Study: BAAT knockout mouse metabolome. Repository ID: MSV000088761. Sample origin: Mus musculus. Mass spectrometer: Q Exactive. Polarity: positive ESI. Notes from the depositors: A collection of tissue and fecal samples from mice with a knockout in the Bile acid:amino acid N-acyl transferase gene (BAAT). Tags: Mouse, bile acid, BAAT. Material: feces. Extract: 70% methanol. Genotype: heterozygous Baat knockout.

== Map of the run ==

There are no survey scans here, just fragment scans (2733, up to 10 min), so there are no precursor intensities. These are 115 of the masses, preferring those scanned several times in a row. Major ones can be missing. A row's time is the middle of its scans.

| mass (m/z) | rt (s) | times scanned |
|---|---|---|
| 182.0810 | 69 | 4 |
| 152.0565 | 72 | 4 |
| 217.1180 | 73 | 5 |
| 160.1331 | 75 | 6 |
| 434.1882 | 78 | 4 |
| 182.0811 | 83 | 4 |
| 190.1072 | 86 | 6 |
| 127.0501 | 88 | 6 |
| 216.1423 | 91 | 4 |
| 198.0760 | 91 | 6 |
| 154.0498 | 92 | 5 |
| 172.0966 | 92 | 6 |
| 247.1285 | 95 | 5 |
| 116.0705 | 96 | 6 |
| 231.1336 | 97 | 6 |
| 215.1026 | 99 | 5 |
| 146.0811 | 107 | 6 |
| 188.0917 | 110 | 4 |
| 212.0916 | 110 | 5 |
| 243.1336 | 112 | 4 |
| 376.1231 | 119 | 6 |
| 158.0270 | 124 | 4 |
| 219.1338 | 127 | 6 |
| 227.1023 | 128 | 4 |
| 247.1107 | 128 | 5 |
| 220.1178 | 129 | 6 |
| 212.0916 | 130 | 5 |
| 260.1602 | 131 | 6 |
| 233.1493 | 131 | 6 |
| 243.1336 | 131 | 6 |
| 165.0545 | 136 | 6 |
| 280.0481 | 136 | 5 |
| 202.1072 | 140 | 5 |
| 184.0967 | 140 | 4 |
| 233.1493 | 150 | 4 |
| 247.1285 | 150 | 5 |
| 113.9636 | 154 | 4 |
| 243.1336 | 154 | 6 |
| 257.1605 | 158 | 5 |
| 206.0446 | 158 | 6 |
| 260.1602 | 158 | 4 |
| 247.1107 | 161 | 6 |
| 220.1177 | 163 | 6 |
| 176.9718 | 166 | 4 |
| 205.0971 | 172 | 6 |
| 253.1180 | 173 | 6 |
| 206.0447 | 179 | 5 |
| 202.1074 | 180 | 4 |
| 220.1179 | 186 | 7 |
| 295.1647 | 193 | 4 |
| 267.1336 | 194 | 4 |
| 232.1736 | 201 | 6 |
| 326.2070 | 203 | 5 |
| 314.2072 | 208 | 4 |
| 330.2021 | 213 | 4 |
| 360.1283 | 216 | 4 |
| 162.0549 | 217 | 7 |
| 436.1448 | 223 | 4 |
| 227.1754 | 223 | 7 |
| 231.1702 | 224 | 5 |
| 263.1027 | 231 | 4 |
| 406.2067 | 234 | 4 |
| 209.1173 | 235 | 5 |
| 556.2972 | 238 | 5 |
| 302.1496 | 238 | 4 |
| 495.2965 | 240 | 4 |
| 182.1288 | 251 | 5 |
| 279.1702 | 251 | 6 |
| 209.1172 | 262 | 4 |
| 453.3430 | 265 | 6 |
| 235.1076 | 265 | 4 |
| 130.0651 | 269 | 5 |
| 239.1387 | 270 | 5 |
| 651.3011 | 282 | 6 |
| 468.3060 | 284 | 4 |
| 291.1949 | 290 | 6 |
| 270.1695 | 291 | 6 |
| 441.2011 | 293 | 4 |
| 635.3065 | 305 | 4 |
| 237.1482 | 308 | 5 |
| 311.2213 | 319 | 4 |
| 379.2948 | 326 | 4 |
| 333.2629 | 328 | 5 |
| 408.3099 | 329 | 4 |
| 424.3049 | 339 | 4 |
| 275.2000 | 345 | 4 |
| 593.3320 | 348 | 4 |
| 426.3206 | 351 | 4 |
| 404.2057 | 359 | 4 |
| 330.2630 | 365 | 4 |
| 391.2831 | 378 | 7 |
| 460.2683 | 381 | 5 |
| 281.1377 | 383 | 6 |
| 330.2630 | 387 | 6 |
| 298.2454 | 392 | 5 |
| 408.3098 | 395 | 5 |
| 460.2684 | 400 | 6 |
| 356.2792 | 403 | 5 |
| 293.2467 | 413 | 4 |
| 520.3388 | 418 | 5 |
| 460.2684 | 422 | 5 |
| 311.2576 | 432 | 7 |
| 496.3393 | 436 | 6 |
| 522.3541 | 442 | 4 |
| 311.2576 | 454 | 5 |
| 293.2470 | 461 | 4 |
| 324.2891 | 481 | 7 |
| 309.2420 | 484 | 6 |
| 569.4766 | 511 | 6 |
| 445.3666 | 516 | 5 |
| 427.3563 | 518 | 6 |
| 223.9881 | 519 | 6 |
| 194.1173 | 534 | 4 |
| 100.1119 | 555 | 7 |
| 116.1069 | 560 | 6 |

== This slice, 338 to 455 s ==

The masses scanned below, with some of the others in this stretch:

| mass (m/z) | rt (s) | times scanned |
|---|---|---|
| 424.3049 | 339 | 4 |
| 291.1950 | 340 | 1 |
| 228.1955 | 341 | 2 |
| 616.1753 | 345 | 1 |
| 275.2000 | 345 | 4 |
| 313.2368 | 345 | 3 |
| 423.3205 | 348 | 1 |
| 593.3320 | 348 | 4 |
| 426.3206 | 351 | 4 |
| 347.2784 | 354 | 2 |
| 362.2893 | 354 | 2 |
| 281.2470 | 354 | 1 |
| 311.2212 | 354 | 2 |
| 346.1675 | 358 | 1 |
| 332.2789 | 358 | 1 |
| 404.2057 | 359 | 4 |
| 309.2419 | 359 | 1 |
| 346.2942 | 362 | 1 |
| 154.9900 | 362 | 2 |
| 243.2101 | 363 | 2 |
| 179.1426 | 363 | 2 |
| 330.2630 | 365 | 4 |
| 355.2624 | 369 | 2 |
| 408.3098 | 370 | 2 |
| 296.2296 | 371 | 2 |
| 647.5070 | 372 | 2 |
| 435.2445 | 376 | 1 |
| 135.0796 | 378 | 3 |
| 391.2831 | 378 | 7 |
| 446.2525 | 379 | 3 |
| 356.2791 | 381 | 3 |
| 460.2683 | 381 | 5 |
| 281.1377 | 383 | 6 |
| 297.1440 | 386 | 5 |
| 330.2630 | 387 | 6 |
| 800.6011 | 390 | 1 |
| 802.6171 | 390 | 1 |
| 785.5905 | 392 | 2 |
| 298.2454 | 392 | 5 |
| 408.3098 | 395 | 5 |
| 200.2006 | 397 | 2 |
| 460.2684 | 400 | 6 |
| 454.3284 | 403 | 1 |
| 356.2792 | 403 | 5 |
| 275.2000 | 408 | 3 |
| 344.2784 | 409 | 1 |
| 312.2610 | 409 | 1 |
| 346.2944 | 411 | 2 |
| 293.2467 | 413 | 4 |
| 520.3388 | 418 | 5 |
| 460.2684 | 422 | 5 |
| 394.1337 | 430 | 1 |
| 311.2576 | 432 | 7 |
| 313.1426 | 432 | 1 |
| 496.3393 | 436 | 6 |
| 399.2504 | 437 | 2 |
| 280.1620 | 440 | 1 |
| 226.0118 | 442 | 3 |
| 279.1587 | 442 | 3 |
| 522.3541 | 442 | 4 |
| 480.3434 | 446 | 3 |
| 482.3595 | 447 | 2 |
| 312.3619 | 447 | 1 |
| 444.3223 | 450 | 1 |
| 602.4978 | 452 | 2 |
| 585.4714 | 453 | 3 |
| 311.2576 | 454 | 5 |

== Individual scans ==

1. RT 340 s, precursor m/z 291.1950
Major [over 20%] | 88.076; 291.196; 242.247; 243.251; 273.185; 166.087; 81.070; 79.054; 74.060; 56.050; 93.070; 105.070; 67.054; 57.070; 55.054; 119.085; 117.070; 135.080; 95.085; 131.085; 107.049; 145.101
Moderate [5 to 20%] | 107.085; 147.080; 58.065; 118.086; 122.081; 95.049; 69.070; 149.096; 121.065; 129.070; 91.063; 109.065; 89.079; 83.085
Ion formula probably C18H27O3+. Estimated probability 0.78.
Fragment ions:
  m/z 55.054 C4H7+
  m/z 57.070 C4H9+
  m/z 67.054 C5H7+
  m/z 69.070 C5H9+
  m/z 79.054 C6H7+
  m/z 81.070 C6H9+
  m/z 83.085 C6H11+
  m/z 93.070 C7H9+
  m/z 95.049 C6H7O+
  m/z 95.085 C7H11+
  m/z 105.070 C8H9+
  m/z 107.049 C7H7O+
  m/z 107.085 C8H11+
  m/z 109.065 C7H9O+
  m/z 117.070 C9H9+
  m/z 119.085 C9H11+
  m/z 121.065 C8H9O+
  m/z 129.070 C10H9+
  m/z 131.085 C10H11+
  m/z 135.080 C9H11O+
  m/z 145.101 C11H13+
  m/z 147.080 C10H11O+
  m/z 149.096 C10H13O+
  m/z 273.185 C18H25O2+ loss of H2O
  m/z 291.196 C18H27O3+ (precursor)

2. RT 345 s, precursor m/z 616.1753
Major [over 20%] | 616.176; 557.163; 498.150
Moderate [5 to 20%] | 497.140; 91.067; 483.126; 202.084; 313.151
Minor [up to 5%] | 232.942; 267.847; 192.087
Formula candidates: C24H36NNaO14P+, score 0.23.

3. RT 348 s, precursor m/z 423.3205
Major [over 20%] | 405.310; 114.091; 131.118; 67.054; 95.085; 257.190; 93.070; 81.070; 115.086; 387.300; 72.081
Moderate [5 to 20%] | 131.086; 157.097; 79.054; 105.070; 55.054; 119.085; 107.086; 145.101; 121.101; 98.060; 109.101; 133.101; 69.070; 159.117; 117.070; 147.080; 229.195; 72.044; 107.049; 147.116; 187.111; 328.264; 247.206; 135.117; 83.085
Likely formula C24H42N2O4 ([M+H]+, ion C24H43N2O4+). A better scan would help confirm this. Estimated probability 0.82.
Fragment ions:
  m/z 55.054 C4H7+
  m/z 67.054 C5H7+
  m/z 69.070 C5H9+
  m/z 72.044 C3H6NO+
  m/z 72.081 C4H10N+
  m/z 79.054 C6H7+
  m/z 81.070 C6H9+
  m/z 83.085 C6H11+
  m/z 93.070 C7H9+
  m/z 95.085 C7H11+
  m/z 98.060 C5H8NO+
  m/z 105.070 C8H9+
  m/z 107.049 C7H7O+
  m/z 107.086 C8H11+
  m/z 109.101 C8H13+
  m/z 114.091 C6H12NO+
  m/z 115.086 C5H11N2O+
  m/z 117.070 C9H9+
  m/z 119.085 C9H11+
  m/z 121.101 C9H13+
  m/z 131.086 C10H11+
  m/z 131.118 C6H15N2O+
  m/z 133.101 C10H13+
  m/z 135.117 C10H15+
  m/z 145.101 C11H13+
  m/z 147.080 C10H11O+
  m/z 147.116 C11H15+
  m/z 157.097 C7H13N2O2+
  m/z 159.117 C12H15+
  m/z 187.111 C13H15O+
  m/z 229.195 C17H25+
  m/z 247.206 C17H27O+
  m/z 328.264 C22H34NO+
  m/z 387.300 C24H39N2O2+ loss of 2 H2O
  m/z 405.310 C24H41N2O3+ loss of H2O

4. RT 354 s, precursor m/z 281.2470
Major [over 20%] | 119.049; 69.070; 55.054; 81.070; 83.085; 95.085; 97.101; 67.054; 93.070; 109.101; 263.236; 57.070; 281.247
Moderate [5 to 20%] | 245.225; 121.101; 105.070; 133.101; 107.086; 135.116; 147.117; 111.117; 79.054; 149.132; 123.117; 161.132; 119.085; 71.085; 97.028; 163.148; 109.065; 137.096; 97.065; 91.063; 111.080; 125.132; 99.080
The ion is C18H33O2+. Estimated probability 1.00.
Fragment ions:
  m/z 55.054 C4H7+
  m/z 57.070 C4H9+
  m/z 67.054 C5H7+
  m/z 69.070 C5H9+
  m/z 71.085 C5H11+
  m/z 79.054 C6H7+
  m/z 81.070 C6H9+
  m/z 83.085 C6H11+
  m/z 93.070 C7H9+
  m/z 95.085 C7H11+
  m/z 97.028 C5H5O2+
  m/z 97.065 C6H9O+
  m/z 97.101 C7H13+
  m/z 99.080 C6H11O+
  m/z 105.070 C8H9+
  m/z 107.086 C8H11+
  m/z 109.065 C7H9O+
  m/z 109.101 C8H13+
  m/z 111.080 C7H11O+
  m/z 111.117 C8H15+
  m/z 119.085 C9H11+
  m/z 121.101 C9H13+
  m/z 123.117 C9H15+
  m/z 125.132 C9H17+
  m/z 133.101 C10H13+
  m/z 135.116 C10H15+
  m/z 137.096 C9H13O+
  m/z 147.117 C11H15+
  m/z 149.132 C11H17+
  m/z 163.148 C12H19+
  m/z 245.225 C18H29+ loss of 2 H2O
  m/z 263.236 C18H31O+ loss of H2O
  m/z 281.247 C18H33O2+ (precursor)

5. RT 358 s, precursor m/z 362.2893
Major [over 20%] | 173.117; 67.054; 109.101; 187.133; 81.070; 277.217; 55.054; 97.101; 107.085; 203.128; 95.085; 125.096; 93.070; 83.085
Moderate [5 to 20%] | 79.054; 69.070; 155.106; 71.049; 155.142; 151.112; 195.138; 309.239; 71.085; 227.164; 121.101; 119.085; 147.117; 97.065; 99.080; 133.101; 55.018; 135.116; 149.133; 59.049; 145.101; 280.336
Likely formula C19H36O5 ([M+NH4]+, ion C19H40NO5+). Estimated probability 0.98.
Fragment ions:
  m/z 55.018 C3H3O+
  m/z 55.054 C4H7+
  m/z 59.049 C3H7O+
  m/z 67.054 C5H7+
  m/z 69.070 C5H9+
  m/z 71.049 C4H7O+
  m/z 71.085 C5H11+
  m/z 79.054 C6H7+
  m/z 81.070 C6H9+
  m/z 83.085 C6H11+
  m/z 93.070 C7H9+
  m/z 95.085 C7H11+
  m/z 97.065 C6H9O+
  m/z 97.101 C7H13+
  m/z 99.080 C6H11O+
  m/z 107.085 C8H11+
  m/z 109.101 C8H13+
  m/z 119.085 C9H11+
  m/z 121.101 C9H13+
  m/z 125.096 C8H13O+
  m/z 133.101 C10H13+
  m/z 135.116 C10H15+
  m/z 145.101 C11H13+
  m/z 147.117 C11H15+
  m/z 149.133 C11H17+
  m/z 151.112 C10H15O+
  m/z 155.106 C9H15O2+
  m/z 155.142 C10H19O+
  m/z 173.117 C9H17O3+
  m/z 187.133 C10H19O3+
  m/z 195.138 C12H19O2+
  m/z 203.128 C10H19O4+
  m/z 277.217 C18H29O2+

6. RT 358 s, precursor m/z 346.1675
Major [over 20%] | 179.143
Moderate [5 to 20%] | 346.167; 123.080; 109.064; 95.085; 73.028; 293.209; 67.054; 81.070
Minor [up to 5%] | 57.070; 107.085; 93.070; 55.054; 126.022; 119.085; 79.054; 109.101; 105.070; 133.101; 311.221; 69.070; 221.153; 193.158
Ion formula probably C16H28NO5S+. A better scan would help confirm this. Estimated probability 0.89.
Fragment ions:
  m/z 67.054 C5H7+
  m/z 73.028 C3H5O2+
  m/z 81.070 C6H9+
  m/z 95.085 C7H11+
  m/z 109.064 C7H9O+
  m/z 123.080 C8H11O+
  m/z 179.143 C12H19O+
  m/z 346.167 C16H28NO5S+ (precursor)

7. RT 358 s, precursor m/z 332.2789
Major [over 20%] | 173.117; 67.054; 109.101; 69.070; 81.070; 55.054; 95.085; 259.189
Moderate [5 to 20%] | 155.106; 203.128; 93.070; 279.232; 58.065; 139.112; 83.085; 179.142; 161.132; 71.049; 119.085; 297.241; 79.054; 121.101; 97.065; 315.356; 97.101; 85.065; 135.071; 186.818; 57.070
Likely formula C18H34O4 ([M+NH4]+, ion C18H38NO4+). Estimated probability 0.83.
Fragment ions:
  m/z 55.054 C4H7+
  m/z 57.070 C4H9+
  m/z 67.054 C5H7+
  m/z 69.070 C5H9+
  m/z 71.049 C4H7O+
  m/z 79.054 C6H7+
  m/z 81.070 C6H9+
  m/z 83.085 C6H11+
  m/z 85.065 C5H9O+
  m/z 93.070 C7H9+
  m/z 95.085 C7H11+
  m/z 97.065 C6H9O+
  m/z 97.101 C7H13+
  m/z 109.101 C8H13+
  m/z 119.085 C9H11+
  m/z 121.101 C9H13+
  m/z 139.112 C9H15O+
  m/z 155.106 C9H15O2+
  m/z 161.132 C12H17+
  m/z 173.117 C9H17O3+
  m/z 179.142 C12H19O+
  m/z 203.128 C10H19O4+
  m/z 259.189 C14H27O4+ loss of C4H11N
  m/z 279.232 C18H31O2+ loss of 2 H2O + NH3

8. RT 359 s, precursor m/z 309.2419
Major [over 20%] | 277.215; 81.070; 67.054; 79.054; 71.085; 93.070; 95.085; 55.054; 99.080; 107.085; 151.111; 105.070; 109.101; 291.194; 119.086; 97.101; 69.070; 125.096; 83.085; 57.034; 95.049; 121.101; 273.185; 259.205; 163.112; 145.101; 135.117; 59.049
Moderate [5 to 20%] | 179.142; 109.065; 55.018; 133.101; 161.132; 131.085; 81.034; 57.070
Tentatively the lipid FA 18:3;O methyl ester (C19H32O3, [M+H]+). Estimated probability 0.63.
Fragment ions:
  m/z 55.018 C3H3O+
  m/z 55.054 C4H7+
  m/z 57.034 C3H5O+
  m/z 57.070 C4H9+
  m/z 59.049 C3H7O+
  m/z 67.054 C5H7+
  m/z 69.070 C5H9+
  m/z 71.085 C5H11+
  m/z 79.054 C6H7+
  m/z 81.034 C5H5O+
  m/z 81.070 C6H9+
  m/z 83.085 C6H11+
  m/z 93.070 C7H9+
  m/z 95.049 C6H7O+
  m/z 95.085 C7H11+
  m/z 97.101 C7H13+
  m/z 99.080 C6H11O+
  m/z 105.070 C8H9+
  m/z 107.085 C8H11+
  m/z 109.065 C7H9O+
  m/z 109.101 C8H13+
  m/z 119.086 C9H11+
  m/z 121.101 C9H13+
  m/z 125.096 C8H13O+
  m/z 131.085 C10H11+
  m/z 133.101 C10H13+
  m/z 135.117 C10H15+
  m/z 145.101 C11H13+
  m/z 151.111 C10H15O+
  m/z 161.132 C12H17+
  m/z 163.112 C11H15O+
  m/z 179.142 C12H19O+
  m/z 259.205 C18H27O+
  m/z 277.215 C18H29O2+ loss of CH4O

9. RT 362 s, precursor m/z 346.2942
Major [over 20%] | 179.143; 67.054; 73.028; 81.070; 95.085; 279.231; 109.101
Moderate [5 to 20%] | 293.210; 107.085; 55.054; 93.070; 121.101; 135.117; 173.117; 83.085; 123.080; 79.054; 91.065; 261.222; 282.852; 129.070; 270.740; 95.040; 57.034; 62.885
Ion formula probably C19H40NO4+. A better scan would help confirm this. Estimated probability 0.73.
Fragment ions:
  m/z 55.054 C4H7+
  m/z 57.034 C3H5O+
  m/z 67.054 C5H7+
  m/z 73.028 C3H5O2+
  m/z 79.054 C6H7+
  m/z 81.070 C6H9+
  m/z 83.085 C6H11+
  m/z 93.070 C7H9+
  m/z 95.085 C7H11+
  m/z 107.085 C8H11+
  m/z 109.101 C8H13+
  m/z 121.101 C9H13+
  m/z 123.080 C8H11O+
  m/z 129.070 C10H9+
  m/z 135.117 C10H15+
  m/z 173.117 C9H17O3+
  m/z 179.143 C12H19O+
  m/z 279.231 C18H31O2+

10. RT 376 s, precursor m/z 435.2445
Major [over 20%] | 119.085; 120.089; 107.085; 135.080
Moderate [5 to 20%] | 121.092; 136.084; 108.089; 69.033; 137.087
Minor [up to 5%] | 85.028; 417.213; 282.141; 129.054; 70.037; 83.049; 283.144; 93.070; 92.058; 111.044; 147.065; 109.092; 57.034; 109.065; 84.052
By mass alone: 135.080 C9H11O+, 119.085 C9H11+, 107.085 C8H11+, 69.033 C4H5O+. Formula candidates: C18H35N4O8+, score 0.10.

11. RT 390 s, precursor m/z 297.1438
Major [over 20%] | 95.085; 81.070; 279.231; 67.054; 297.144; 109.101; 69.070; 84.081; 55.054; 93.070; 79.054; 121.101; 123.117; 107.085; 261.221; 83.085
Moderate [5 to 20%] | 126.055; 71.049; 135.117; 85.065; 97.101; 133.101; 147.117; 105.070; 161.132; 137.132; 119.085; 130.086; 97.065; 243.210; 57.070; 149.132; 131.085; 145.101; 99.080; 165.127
Likely formula C14H20N2O5 ([M+H]+, ion C14H21N2O5+). A better scan would help confirm this. Estimated probability 0.84.
Ranked candidates for C14H20N2O5 [M+H]+:
  CC(=O)NC(CCCCn1cc(O)c(=O)cc1C)C(=O)O (in silico) (0.08)
  CC(=O)NC(CCCCn1ccc(=O)c(O)c1C)C(=O)O (in silico) (0.05)
  other (0.87)
Fragment ions:
  m/z 55.054 C4H7+
  m/z 57.070 C4H9+
  m/z 67.054 C5H7+
  m/z 69.070 C5H9+
  m/z 71.049 C4H7O+
  m/z 79.054 C6H7+
  m/z 81.070 C6H9+
  m/z 83.085 C6H11+
  m/z 84.081 C5H10N+
  m/z 85.065 C5H9O+
  m/z 93.070 C7H9+
  m/z 95.085 C7H11+
  m/z 97.065 C6H9O+
  m/z 97.101 C7H13+
  m/z 99.080 C6H11O+
  m/z 105.070 C8H9+
  m/z 107.085 C8H11+
  m/z 109.101 C8H13+
  m/z 119.085 C9H11+
  m/z 121.101 C9H13+
  m/z 123.117 C9H15+
  m/z 126.055 C6H8NO2+
  m/z 130.086 C6H12NO2+
  m/z 131.085 C10H11+
  m/z 133.101 C10H13+
  m/z 135.117 C10H15+
  m/z 137.132 C10H17+
  m/z 145.101 C11H13+
  m/z 147.117 C11H15+
  m/z 149.132 C11H17+
  m/z 161.132 C12H17+
  m/z 165.127 C11H17O+
  m/z 297.144 C14H21N2O5+ (precursor)

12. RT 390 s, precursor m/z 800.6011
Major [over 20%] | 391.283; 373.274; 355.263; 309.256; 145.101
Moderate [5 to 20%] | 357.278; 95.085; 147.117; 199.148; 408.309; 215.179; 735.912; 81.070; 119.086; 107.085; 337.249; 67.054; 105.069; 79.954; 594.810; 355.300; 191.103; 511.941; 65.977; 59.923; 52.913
By mass alone: 147.117 C11H15+, 145.101 C11H13+, 119.086 C9H11+, 107.085 C8H11+, 105.069 C8H9+, 95.085 C7H11+, 81.070 C6H9+, 67.054 C5H7+.

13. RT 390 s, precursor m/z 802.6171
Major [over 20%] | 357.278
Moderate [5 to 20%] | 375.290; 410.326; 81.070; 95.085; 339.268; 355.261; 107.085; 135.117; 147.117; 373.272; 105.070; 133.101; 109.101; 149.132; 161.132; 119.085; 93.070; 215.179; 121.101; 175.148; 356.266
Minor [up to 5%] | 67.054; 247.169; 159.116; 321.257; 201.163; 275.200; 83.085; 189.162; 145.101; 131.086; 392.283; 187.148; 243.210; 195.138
By mass alone: 161.132 C12H17+, 149.132 C11H17+, 147.117 C11H15+, 135.117 C10H15+, 133.101 C10H13+, 121.101 C9H13+, 119.085 C9H11+, 109.101 C8H13+, 107.085 C8H11+, 105.070 C8H9+, 95.085 C7H11+, 93.070 C7H9+, 81.070 C6H9+.

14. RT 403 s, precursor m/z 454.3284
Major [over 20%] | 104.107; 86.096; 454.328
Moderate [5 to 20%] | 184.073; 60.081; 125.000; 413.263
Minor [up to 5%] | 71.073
Likely the lipid LPC O-14:0 (C22H48NO6P, [M+H]+). Estimated probability 0.81.
Fragment ions:
  m/z 60.081 C3H10N+
  m/z 86.096 C5H12N+
  m/z 104.107 C5H14NO+
  m/z 125.000 C2H6O4P+
  m/z 184.073 C5H15NO4P+
  m/z 454.328 C22H49NO6P+ (precursor)

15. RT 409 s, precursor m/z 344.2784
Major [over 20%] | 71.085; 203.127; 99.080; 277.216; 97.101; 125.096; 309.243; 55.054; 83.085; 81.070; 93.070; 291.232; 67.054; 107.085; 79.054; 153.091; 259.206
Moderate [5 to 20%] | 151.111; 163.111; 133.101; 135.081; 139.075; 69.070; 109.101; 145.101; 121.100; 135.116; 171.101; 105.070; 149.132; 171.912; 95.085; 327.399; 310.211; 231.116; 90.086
Likely formula C19H34O4 ([M+NH4]+, ion C19H38NO4+). Estimated probability 0.89. Class: Fatty Acyls.
Fragment ions:
  m/z 55.054 C4H7+
  m/z 67.054 C5H7+
  m/z 69.070 C5H9+
  m/z 71.085 C5H11+
  m/z 79.054 C6H7+
  m/z 81.070 C6H9+
  m/z 83.085 C6H11+
  m/z 93.070 C7H9+
  m/z 95.085 C7H11+
  m/z 97.101 C7H13+
  m/z 99.080 C6H11O+
  m/z 105.070 C8H9+
  m/z 107.085 C8H11+
  m/z 109.101 C8H13+
  m/z 121.100 C9H13+
  m/z 125.096 C8H13O+
  m/z 133.101 C10H13+
  m/z 135.081 C9H11O+
  m/z 135.116 C10H15+
  m/z 139.075 C8H11O2+
  m/z 145.101 C11H13+
  m/z 149.132 C11H17+
  m/z 151.111 C10H15O+
  m/z 153.091 C9H13O2+
  m/z 163.111 C11H15O+
  m/z 171.101 C9H15O3+
  m/z 203.127 C10H19O4+
  m/z 259.206 C18H27O+
  m/z 277.216 C18H29O2+
  m/z 291.232 C19H31O2+ loss of 2 H2O + NH3
  m/z 309.243 C19H33O3+ loss of H2O + NH3

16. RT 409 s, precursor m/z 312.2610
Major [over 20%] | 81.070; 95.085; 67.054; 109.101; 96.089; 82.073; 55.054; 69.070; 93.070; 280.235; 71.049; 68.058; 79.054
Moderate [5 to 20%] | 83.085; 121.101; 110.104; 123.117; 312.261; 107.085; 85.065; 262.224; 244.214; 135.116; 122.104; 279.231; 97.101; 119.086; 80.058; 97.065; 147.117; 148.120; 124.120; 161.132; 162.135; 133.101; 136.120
The ion is C19H35O3+. The selected precursor is its M+1 isotope peak. Estimated probability 0.98.

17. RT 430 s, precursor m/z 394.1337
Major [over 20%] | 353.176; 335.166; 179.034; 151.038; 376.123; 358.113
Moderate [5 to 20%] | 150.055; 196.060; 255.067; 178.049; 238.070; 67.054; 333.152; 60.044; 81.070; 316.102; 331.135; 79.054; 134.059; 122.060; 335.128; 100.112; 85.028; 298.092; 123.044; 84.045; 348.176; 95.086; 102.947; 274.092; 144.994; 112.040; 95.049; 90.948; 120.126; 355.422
Likely formula C15H23NO11 ([M+H]+, ion C15H24NO11+). Estimated probability 0.93.
Ranked candidates for C15H23NO11 [M+H]+:
  CC(=O)NC1C(O)CC(O)(C(=O)O)OC1C(OC(C)=O)C(O)COC(C)=O (0.35)
  CC(=O)NC(C(O)CC(=O)C(=O)O)C(O)C(OC(C)=O)C(O)COC(C)=O (0.10)
  CC(=O)NC1C(O)CC(O)(C(=O)O)OC1C(O)C(COC(C)=O)OC(C)=O (0.09)
  CC(=O)NC(C(O)CC(=O)C(=O)O)C(O)C(O)C(COC(C)=O)OC(C)=O (0.04)
  CC(=O)NC1C(O)CC(OC(C)=O)(C(=O)OC(C)=O)OC1C(O)C(O)CO (0.03)
  other (0.39)
Fragment ions:
  m/z 60.044 C2H6NO+
  m/z 67.054 C5H7+
  m/z 79.054 C6H7+
  m/z 81.070 C6H9+
  m/z 84.045 C4H6NO+
  m/z 85.028 C4H5O2+
  m/z 95.049 C6H7O+
  m/z 95.086 C7H11+
  m/z 100.112 C6H14N+
  m/z 112.040 C5H6NO2+
  m/z 122.060 C7H8NO+
  m/z 123.044 C7H7O2+
  m/z 134.059 C8H8NO+
  m/z 150.055 C8H8NO2+
  m/z 151.038 C8H7O3+
  m/z 178.049 C9H8NO3+
  m/z 179.034 C9H7O4+
  m/z 196.060 C9H10NO4+
  m/z 274.092 C11H16NO7+
  m/z 298.092 C13H16NO7+
  m/z 316.102 C13H18NO8+ loss of C2H6O3
  m/z 358.113 C15H20NO9+ loss of 2 H2O
  m/z 376.123 C15H22NO10+ loss of H2O

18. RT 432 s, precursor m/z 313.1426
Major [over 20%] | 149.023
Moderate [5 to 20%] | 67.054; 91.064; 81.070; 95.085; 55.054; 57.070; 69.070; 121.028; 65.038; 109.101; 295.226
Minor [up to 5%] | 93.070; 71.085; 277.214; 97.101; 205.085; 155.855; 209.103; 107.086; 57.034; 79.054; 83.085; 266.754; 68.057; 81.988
Likely Benzyl butyl phthalate, CCCCOC(=O)c1ccccc1C(=O)OCc1ccccc1 or a close isomer (C19H20O4, [M+H]+). Estimated probability 0.89.
Ranked candidates for C19H20O4 [M+H]+:
  Benzyl butyl phthalate, CCCCOC(=O)c1ccccc1C(=O)OCc1ccccc1 (0.48)
  other (0.52)
Fragment ions:
  m/z 55.054 C4H7+
  m/z 57.070 C4H9+
  m/z 65.038 C5H5+
  m/z 67.054 C5H7+
  m/z 69.070 C5H9+
  m/z 71.085 C5H11+
  m/z 81.070 C6H9+
  m/z 93.070 C7H9+
  m/z 95.085 C7H11+
  m/z 97.101 C7H13+
  m/z 109.101 C8H13+
  m/z 121.028 C7H5O2+
  m/z 149.023 C8H5O3+

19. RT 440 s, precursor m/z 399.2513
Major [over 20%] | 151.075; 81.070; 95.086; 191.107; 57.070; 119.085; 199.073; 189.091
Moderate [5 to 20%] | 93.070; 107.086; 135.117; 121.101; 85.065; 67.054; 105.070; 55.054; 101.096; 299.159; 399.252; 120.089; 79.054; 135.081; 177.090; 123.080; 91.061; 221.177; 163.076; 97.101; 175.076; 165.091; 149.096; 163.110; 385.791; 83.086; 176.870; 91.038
[M+H]+ of C18H39O7P; best candidate, uncertain: Tri(butoxyethyl)phosphate, CCCCOCCOP(=O)(OCCOCCCC)OCCOCCCC. A better scan would help confirm this. Estimated probability 0.56.
Ranked candidates for C18H39O7P [M+H]+:
  Tri(butoxyethyl)phosphate, CCCCOCCOP(=O)(OCCOCCCC)OCCOCCCC (0.56)
  tris[2-(2-methylpropoxy)ethyl] phosphate, CC(C)COCCOP(=O)(OCCOCC(C)C)OCCOCC(C)C (0.03)
  other (0.41)
Fragment ions:
  m/z 55.054 C4H7+
  m/z 57.070 C4H9+
  m/z 67.054 C5H7+
  m/z 79.054 C6H7+
  m/z 81.070 C6H9+
  m/z 83.086 C6H11+
  m/z 85.065 C5H9O+
  m/z 93.070 C7H9+
  m/z 95.086 C7H11+
  m/z 97.101 C7H13+
  m/z 101.096 C6H13O+
  m/z 105.070 C8H9+
  m/z 107.086 C8H11+
  m/z 119.085 C9H11+
  m/z 121.101 C9H13+
  m/z 123.080 C8H11O+
  m/z 135.081 C9H11O+
  m/z 135.117 C10H15+
  m/z 149.096 C10H13O+
  m/z 151.075 C9H11O2+
  m/z 163.076 C10H11O2+
  m/z 165.091 C10H13O2+
  m/z 175.076 C11H11O2+
  m/z 177.090 C11H13O2+
  m/z 189.091 C12H13O2+
  m/z 191.107 C12H15O2+
  m/z 199.073 C6H16O5P+
  m/z 399.252 C18H40O7P+ (precursor)

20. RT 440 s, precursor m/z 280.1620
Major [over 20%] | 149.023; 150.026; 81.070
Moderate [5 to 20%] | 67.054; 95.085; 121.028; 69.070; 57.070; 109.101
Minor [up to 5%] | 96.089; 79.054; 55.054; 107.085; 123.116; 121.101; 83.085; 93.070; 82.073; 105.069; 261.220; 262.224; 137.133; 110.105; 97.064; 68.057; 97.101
Likely formula C16H22O4 ([M+H]+, ion C16H23O4+). The selected precursor is its M+1 isotope peak. Estimated probability 0.92.

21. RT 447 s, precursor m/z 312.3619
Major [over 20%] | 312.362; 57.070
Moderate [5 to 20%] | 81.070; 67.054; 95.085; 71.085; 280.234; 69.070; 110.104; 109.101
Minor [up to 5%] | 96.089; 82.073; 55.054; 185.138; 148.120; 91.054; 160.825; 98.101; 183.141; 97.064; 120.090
Ion formula probably C21H46N+. A better scan would help confirm this.

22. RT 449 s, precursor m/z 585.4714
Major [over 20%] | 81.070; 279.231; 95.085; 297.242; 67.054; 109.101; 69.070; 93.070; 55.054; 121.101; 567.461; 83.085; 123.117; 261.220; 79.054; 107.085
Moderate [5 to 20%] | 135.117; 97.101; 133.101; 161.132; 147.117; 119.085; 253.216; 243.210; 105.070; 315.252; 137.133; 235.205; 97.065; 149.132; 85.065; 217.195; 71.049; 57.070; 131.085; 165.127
Ion formula probably C34H65O7+.
Fragment ions:
  m/z 55.054 C4H7+
  m/z 57.070 C4H9+
  m/z 67.054 C5H7+
  m/z 69.070 C5H9+
  m/z 71.049 C4H7O+
  m/z 79.054 C6H7+
  m/z 81.070 C6H9+
  m/z 83.085 C6H11+
  m/z 85.065 C5H9O+
  m/z 93.070 C7H9+
  m/z 95.085 C7H11+
  m/z 97.065 C6H9O+
  m/z 97.101 C7H13+
  m/z 105.070 C8H9+
  m/z 107.085 C8H11+
  m/z 109.101 C8H13+
  m/z 119.085 C9H11+
  m/z 121.101 C9H13+
  m/z 123.117 C9H15+
  m/z 131.085 C10H11+
  m/z 133.101 C10H13+
  m/z 135.117 C10H15+
  m/z 137.133 C10H17+
  m/z 147.117 C11H15+
  m/z 149.132 C11H17+
  m/z 161.132 C12H17+
  m/z 165.127 C11H17O+
  m/z 217.195 C16H25+
  m/z 235.205 C16H27O+
  m/z 243.210 C18H27+
  m/z 253.216 C16H29O2+
  m/z 261.220 C18H29O+
  m/z 279.231 C18H31O2+
  m/z 297.242 C18H33O3+
  m/z 315.252 C18H35O4+
  m/z 567.461 C34H63O6+ loss of H2O

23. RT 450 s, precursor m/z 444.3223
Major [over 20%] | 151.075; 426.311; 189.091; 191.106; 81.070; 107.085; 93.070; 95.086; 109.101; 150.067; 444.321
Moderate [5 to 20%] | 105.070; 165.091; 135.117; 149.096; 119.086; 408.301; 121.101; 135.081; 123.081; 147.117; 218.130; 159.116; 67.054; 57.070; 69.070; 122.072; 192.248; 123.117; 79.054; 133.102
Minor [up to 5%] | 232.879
Precursor loses H2O to 426.311, 2 H2O to 408.301. Formula candidates: C26H42N3O3+, score 0.72. Top candidate: [M+H]+ of C26H41N3O3. Assuming C26H42N3O3+: fragment formulas: 426.311 C26H40N3O2+, 408.301 C26H38N3O+, 191.106 C12H15O2+, 189.091 C12H13O2+, 165.091 C10H13O2+, 159.116 C12H15+, 151.075 C9H11O2+, 149.096 C10H13O+, 147.117 C11H15+, 135.117 C10H15+, 135.081 C9H11O+, 133.102 C10H13+, 123.117 C9H15+, 123.081 C8H11O+, 121.101 C9H13+, 119.086 C9H11+, 109.101 C8H13+, 107.085 C8H11+, 105.070 C8H9+, 95.086 C7H11+, 93.070 C7H9+, 81.070 C6H9+, 79.054 C6H7+, 69.070 C5H9+, 67.054 C5H7+, 57.070 C4H9+.

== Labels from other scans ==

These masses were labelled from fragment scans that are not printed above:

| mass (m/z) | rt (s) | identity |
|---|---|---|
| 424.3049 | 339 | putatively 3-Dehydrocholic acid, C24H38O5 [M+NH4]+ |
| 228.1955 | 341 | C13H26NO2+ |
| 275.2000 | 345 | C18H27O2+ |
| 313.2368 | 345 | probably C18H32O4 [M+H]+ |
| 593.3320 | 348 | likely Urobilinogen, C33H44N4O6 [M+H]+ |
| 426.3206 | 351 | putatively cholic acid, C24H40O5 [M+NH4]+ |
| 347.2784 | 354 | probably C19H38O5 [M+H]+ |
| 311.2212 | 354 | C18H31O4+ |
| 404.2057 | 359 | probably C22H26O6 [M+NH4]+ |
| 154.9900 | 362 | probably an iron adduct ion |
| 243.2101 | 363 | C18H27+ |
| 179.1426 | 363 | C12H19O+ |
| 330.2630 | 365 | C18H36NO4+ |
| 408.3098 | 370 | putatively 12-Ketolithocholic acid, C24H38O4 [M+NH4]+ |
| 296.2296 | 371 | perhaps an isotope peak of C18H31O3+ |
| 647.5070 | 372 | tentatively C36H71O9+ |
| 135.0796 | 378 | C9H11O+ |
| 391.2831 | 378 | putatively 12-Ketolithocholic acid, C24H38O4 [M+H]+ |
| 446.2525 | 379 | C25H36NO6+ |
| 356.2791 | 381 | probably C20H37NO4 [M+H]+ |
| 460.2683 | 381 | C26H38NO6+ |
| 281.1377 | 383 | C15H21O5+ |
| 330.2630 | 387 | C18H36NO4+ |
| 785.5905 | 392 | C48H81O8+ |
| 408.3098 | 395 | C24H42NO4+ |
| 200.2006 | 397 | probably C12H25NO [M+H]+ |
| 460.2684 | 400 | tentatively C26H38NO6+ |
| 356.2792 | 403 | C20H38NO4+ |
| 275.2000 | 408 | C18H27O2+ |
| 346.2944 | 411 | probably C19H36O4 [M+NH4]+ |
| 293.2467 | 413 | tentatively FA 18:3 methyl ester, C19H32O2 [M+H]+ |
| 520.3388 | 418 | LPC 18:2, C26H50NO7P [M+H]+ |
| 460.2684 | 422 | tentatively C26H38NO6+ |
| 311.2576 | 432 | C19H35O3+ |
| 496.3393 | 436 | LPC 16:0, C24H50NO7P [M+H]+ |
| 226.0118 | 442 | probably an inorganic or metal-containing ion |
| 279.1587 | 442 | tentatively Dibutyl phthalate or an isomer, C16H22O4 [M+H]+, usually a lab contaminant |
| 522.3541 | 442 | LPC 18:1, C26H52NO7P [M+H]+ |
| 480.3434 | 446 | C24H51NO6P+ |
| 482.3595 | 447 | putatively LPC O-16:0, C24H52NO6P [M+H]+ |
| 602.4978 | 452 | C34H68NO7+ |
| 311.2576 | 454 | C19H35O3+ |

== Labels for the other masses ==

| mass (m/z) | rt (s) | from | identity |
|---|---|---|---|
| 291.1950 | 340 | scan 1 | tentatively C18H27O3+ |
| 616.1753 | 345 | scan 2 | unknown |
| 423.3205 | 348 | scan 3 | probably C24H42N2O4 [M+H]+ |
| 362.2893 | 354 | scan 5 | probably C19H36O5 [M+NH4]+ |
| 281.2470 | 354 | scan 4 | C18H33O2+ |
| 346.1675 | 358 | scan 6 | tentatively C16H28NO5S+ |
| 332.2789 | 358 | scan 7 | probably C18H34O4 [M+NH4]+ |
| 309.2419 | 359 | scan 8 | tentatively FA 18:3;O methyl ester, C19H32O3 [M+H]+ |
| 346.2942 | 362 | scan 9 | tentatively C19H40NO4+ |
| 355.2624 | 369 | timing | probably [M+H-2H2O]+ of the molecule that gives 408.3098 (putatively 12-Ketolithocholic acid) |
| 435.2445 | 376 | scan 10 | unknown |
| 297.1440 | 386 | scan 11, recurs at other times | probably C14H20N2O5 [M+H]+ (perhaps background, or a peak's tail) |
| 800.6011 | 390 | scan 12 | unknown |
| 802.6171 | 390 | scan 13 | unknown |
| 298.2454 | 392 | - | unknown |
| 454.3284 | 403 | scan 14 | likely LPC O-14:0, C22H48NO6P [M+H]+ |
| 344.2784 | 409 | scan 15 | probably C19H34O4 [M+NH4]+ |
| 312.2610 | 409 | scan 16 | perhaps an isotope peak of C19H35O3+ |
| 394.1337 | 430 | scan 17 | probably C15H23NO11 [M+H]+ |
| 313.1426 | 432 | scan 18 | likely Benzyl butyl phthalate or an isomer, C19H20O4 [M+H]+, usually a lab contaminant |
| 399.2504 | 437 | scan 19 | tentatively Tri(butoxyethyl)phosphate, C18H39O7P [M+H]+, usually a lab contaminant |
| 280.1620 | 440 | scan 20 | perhaps an isotope peak of C16H23O4+ |
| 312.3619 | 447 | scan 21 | tentatively C21H46N+ |
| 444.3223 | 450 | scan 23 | unknown |
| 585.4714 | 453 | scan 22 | tentatively C34H65O7+ |

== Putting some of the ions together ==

- At 370 s, 2 masses probably come from one molecule, putatively 12-Ketolithocholic acid (C24H38O4): 408.3098 [M+NH4]+ and 355.2624 [M+H-2H2O]+.